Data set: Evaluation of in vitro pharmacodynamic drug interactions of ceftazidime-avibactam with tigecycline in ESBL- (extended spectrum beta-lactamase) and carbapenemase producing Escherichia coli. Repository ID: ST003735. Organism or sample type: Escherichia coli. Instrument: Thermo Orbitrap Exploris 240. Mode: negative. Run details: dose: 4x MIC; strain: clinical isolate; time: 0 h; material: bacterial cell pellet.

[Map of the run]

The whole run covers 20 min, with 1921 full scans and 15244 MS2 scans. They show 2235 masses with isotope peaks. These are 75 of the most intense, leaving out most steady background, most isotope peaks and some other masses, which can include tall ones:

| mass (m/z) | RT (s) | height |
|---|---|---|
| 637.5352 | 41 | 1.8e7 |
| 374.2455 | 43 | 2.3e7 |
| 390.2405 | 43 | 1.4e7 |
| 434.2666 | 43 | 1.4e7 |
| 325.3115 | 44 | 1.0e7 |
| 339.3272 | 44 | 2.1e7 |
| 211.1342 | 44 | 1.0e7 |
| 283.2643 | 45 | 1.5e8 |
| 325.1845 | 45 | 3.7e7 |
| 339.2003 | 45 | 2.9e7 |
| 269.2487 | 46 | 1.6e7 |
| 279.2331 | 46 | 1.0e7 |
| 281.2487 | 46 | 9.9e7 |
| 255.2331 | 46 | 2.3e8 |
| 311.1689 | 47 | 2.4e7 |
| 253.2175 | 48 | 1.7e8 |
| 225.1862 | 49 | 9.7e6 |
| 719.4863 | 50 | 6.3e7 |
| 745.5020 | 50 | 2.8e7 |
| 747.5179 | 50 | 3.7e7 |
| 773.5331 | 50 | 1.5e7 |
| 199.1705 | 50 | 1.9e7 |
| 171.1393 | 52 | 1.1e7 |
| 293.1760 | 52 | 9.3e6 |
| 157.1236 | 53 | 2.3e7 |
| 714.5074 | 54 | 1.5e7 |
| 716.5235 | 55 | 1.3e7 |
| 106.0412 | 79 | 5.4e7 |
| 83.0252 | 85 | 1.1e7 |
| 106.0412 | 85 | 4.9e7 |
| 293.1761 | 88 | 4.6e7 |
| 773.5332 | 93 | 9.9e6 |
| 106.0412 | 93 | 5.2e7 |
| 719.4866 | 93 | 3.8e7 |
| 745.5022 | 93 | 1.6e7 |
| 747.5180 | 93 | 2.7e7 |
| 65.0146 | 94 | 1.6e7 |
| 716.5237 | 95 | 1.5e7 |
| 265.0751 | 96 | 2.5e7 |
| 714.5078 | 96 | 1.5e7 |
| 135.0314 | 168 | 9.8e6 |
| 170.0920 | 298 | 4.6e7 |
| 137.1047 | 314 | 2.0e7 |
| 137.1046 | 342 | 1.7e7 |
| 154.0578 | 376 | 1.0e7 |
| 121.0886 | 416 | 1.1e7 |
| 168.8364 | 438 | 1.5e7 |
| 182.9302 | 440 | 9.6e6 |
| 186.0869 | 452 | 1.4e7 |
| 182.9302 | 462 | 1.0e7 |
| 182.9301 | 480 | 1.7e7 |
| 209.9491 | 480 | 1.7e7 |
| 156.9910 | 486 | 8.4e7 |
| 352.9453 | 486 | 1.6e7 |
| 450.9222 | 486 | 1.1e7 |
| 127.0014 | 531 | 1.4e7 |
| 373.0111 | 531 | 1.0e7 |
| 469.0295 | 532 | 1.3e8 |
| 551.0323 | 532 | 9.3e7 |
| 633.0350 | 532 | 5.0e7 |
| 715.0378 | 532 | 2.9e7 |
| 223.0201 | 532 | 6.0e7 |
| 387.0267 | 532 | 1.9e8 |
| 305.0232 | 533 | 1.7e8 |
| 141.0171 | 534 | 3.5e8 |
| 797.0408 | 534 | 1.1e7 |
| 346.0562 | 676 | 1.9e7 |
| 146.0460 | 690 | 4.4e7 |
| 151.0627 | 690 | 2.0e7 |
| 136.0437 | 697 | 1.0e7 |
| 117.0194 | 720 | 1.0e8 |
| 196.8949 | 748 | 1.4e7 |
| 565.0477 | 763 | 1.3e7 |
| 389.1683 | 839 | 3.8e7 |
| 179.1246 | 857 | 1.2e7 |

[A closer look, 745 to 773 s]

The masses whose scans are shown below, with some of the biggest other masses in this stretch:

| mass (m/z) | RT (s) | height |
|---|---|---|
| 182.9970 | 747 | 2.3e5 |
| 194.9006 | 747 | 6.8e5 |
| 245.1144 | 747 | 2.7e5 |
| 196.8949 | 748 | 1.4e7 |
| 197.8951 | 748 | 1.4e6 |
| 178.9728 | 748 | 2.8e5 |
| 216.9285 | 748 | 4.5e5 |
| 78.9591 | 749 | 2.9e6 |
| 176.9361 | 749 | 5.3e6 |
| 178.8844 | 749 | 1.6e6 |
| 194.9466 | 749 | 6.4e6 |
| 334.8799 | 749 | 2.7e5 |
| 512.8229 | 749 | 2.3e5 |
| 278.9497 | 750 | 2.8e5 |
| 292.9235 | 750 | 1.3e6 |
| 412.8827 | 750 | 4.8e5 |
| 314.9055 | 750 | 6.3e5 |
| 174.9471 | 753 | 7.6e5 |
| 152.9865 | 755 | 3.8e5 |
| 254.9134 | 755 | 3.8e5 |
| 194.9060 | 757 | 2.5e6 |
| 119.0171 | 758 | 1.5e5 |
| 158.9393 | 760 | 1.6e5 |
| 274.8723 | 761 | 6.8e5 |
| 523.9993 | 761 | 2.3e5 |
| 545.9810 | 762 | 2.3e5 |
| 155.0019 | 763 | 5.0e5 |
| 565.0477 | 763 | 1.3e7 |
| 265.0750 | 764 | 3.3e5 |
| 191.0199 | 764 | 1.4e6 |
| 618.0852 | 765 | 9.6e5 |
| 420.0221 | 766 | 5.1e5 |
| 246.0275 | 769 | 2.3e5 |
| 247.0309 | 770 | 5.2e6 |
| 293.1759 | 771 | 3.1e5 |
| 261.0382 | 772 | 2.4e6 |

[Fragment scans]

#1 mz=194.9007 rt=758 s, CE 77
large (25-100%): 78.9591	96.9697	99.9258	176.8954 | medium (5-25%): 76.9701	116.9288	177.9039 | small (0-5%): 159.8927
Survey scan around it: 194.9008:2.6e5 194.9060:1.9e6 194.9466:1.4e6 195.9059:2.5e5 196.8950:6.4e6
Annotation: Reads as inorganic or metal-containing ion. The spectrum may be mixed.

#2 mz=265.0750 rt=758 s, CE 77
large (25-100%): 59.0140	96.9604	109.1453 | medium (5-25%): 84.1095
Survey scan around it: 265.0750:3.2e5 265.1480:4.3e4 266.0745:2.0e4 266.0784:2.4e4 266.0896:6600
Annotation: Tentative composition C10H17O6S-.
Annotated peaks:
  59.0140 C2H3O2-
  96.9604 HO4S-

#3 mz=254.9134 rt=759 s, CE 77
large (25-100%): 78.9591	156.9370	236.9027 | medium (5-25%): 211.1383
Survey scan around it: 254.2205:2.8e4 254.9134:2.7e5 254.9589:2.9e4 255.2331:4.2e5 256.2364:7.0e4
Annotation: Reads as inorganic or metal-containing ion. The spectrum may be mixed.

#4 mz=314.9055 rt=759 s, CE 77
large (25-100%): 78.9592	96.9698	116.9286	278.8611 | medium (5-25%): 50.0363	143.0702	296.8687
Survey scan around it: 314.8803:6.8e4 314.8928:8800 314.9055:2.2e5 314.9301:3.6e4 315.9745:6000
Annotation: Reads as inorganic or metal-containing ion.

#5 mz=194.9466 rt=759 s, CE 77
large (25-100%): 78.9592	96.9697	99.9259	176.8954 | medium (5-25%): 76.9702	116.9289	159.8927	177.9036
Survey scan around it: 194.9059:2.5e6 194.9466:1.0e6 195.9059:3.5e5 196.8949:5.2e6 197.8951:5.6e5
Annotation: Reads as inorganic or metal-containing ion. The spectrum may be mixed.

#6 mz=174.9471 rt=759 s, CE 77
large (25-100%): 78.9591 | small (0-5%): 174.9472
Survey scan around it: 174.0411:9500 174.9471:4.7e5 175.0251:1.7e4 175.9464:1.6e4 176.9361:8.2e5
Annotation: Tentative composition CH4O6PS-. A better scan would help confirm this.
Annotated peaks:
  78.9591 O3P- (CH4O3S lost)
  174.9472 CH4O6PS- precursor

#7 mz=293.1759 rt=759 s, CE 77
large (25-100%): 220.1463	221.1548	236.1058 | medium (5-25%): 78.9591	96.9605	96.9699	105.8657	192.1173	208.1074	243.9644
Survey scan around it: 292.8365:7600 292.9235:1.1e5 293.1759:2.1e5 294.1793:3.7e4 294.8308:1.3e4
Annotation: Likely formula C17H26O4 ([M-H]-, ion C17H25O4-). A better scan would help confirm this.
Possible structures for C17H26O4 [M-H]- (probability):
  CC(C)(C)C1=CC(O)(CCC(=O)O)C=C(C(C)(C)C)C1=O (0.27)
  (3,5-ditert-butyl-4-hydroxyphenyl) 3-hydroxypropanoate, CC(C)(C)c1cc(OC(=O)CCO)cc(C(C)(C)C)c1O (0.04)
  ethyl 2,5-ditert-butyl-3,4-dihydroxybenzoate, CCOC(=O)c1cc(C(C)(C)C)c(O)c(O)c1C(C)(C)C (0.04)
  none of these (0.65)
Annotated peaks:
  220.1463 C14H20O2-•
  221.1548 C14H21O2- (C3H4O2 lost)
  236.1058 C13H16O4-•

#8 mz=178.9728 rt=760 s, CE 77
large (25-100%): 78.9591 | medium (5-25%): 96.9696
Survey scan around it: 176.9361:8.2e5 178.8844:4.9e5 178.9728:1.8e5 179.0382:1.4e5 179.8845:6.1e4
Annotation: Tentative composition C2H5NaO6P-. This ion alone may not settle the call. The spectrum may be mixed.
Annotated peaks:
  78.9591 O3P-
  96.9696 H2O4P- (C2H3NaO2 lost)

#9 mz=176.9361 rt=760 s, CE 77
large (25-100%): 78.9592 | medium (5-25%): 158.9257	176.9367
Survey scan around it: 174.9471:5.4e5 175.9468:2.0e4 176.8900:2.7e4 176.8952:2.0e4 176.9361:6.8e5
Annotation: Mass differences fit H2O to 158.9257, H3PO4 to 78.9592.

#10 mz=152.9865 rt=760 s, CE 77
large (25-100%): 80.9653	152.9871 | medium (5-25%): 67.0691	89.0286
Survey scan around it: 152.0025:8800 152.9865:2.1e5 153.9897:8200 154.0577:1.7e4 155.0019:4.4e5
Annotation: Likely formula C3H6O5S ([M-H]-, ion C3H5O5S-).
Possible structures for C3H6O5S [M-H]- (probability):
  2-oxopropyl hydrogen sulfate, CC(=O)COS(=O)(=O)O (0.14)
  3-Sulfopropanoic acid, O=C(O)CCS(=O)(=O)O (0.05)
  3-hydroxy-1-oxopropane-1-sulfonic acid, O=C(CCO)S(=O)(=O)O (0.04)
  none of these (0.77)
Annotated peaks:
  80.9653 HO3S- (C3H4O2 lost)
  152.9871 C3H5O5S- precursor

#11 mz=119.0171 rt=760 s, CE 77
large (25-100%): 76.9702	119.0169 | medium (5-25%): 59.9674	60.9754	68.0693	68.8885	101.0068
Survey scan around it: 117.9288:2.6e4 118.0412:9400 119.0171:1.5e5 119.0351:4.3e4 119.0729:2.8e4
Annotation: Tentative composition C4H7O2S-. Likely class: Sulfonyls.
Annotated peaks:
  60.9754 CHOS- (C3H6O lost)
  76.9702 CHO2S- (C3H6 lost)
  101.0068 C4H5OS- (H2O lost)
  119.0169 C4H7O2S- precursor

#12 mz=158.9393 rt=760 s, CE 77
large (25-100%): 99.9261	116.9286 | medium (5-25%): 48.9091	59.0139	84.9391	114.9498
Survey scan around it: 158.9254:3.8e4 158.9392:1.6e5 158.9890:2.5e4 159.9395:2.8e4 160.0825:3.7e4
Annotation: Reads as inorganic or metal-containing ion.

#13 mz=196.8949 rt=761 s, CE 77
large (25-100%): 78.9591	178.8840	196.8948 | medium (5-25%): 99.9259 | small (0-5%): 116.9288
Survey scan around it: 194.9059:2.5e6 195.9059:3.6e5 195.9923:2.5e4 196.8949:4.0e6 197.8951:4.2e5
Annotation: Reads as inorganic or metal-containing ion.

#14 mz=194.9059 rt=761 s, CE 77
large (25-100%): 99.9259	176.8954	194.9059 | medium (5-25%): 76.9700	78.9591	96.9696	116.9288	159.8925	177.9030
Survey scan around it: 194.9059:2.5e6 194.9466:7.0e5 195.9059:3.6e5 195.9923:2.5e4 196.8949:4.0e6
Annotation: Reads as inorganic or metal-containing ion.

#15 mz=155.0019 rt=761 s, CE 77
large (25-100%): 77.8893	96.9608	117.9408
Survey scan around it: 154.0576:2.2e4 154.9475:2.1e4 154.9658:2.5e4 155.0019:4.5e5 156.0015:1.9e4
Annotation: Tentative composition C3H7O5S-. A better scan would help confirm this.

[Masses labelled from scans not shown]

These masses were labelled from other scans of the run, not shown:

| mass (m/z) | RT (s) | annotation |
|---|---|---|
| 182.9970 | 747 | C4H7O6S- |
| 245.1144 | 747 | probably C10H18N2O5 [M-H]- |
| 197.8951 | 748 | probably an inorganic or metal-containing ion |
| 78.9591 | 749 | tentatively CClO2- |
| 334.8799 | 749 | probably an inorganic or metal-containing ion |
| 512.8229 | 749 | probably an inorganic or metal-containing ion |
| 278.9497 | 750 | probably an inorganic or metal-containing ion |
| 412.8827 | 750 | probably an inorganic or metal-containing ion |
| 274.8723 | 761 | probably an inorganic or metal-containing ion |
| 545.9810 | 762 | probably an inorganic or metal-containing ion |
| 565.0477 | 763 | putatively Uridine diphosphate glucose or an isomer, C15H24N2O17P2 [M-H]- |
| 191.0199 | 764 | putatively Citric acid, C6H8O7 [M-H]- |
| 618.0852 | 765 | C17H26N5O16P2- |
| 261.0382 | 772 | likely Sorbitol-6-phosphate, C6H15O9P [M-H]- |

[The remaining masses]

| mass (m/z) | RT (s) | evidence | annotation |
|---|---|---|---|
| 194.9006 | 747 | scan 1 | probably an inorganic or metal-containing ion |
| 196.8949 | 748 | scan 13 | probably an inorganic or metal-containing ion |
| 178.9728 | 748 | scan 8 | tentatively C2H5NaO6P- (the spectrum may be mixed) |
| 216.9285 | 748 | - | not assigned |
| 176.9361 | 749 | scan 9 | not assigned |
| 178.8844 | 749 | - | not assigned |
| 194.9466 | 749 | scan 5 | probably an inorganic or metal-containing ion |
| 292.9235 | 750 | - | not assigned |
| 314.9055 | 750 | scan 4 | probably an inorganic or metal-containing ion |
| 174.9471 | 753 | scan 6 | tentatively CH4O6PS- |
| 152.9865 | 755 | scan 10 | probably C3H6O5S [M-H]- |
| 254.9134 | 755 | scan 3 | probably an inorganic or metal-containing ion |
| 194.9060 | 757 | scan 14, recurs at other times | probably an inorganic or metal-containing ion (perhaps background, or a peak's tail) |
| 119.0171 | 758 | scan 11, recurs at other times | tentatively C4H7O2S- (perhaps background, or a peak's tail) |
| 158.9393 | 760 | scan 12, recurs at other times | probably an inorganic or metal-containing ion (perhaps background, or a peak's tail) |
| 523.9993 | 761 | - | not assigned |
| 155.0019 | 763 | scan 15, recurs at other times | tentatively C3H7O5S- (perhaps background, or a peak's tail) |
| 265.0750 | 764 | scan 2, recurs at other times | tentatively C10H17O6S- (perhaps background, or a peak's tail) |
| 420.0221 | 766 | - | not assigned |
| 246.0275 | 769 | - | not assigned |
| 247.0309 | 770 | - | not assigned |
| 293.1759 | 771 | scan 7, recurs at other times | probably C17H26O4 [M-H]- (perhaps background, or a peak's tail) |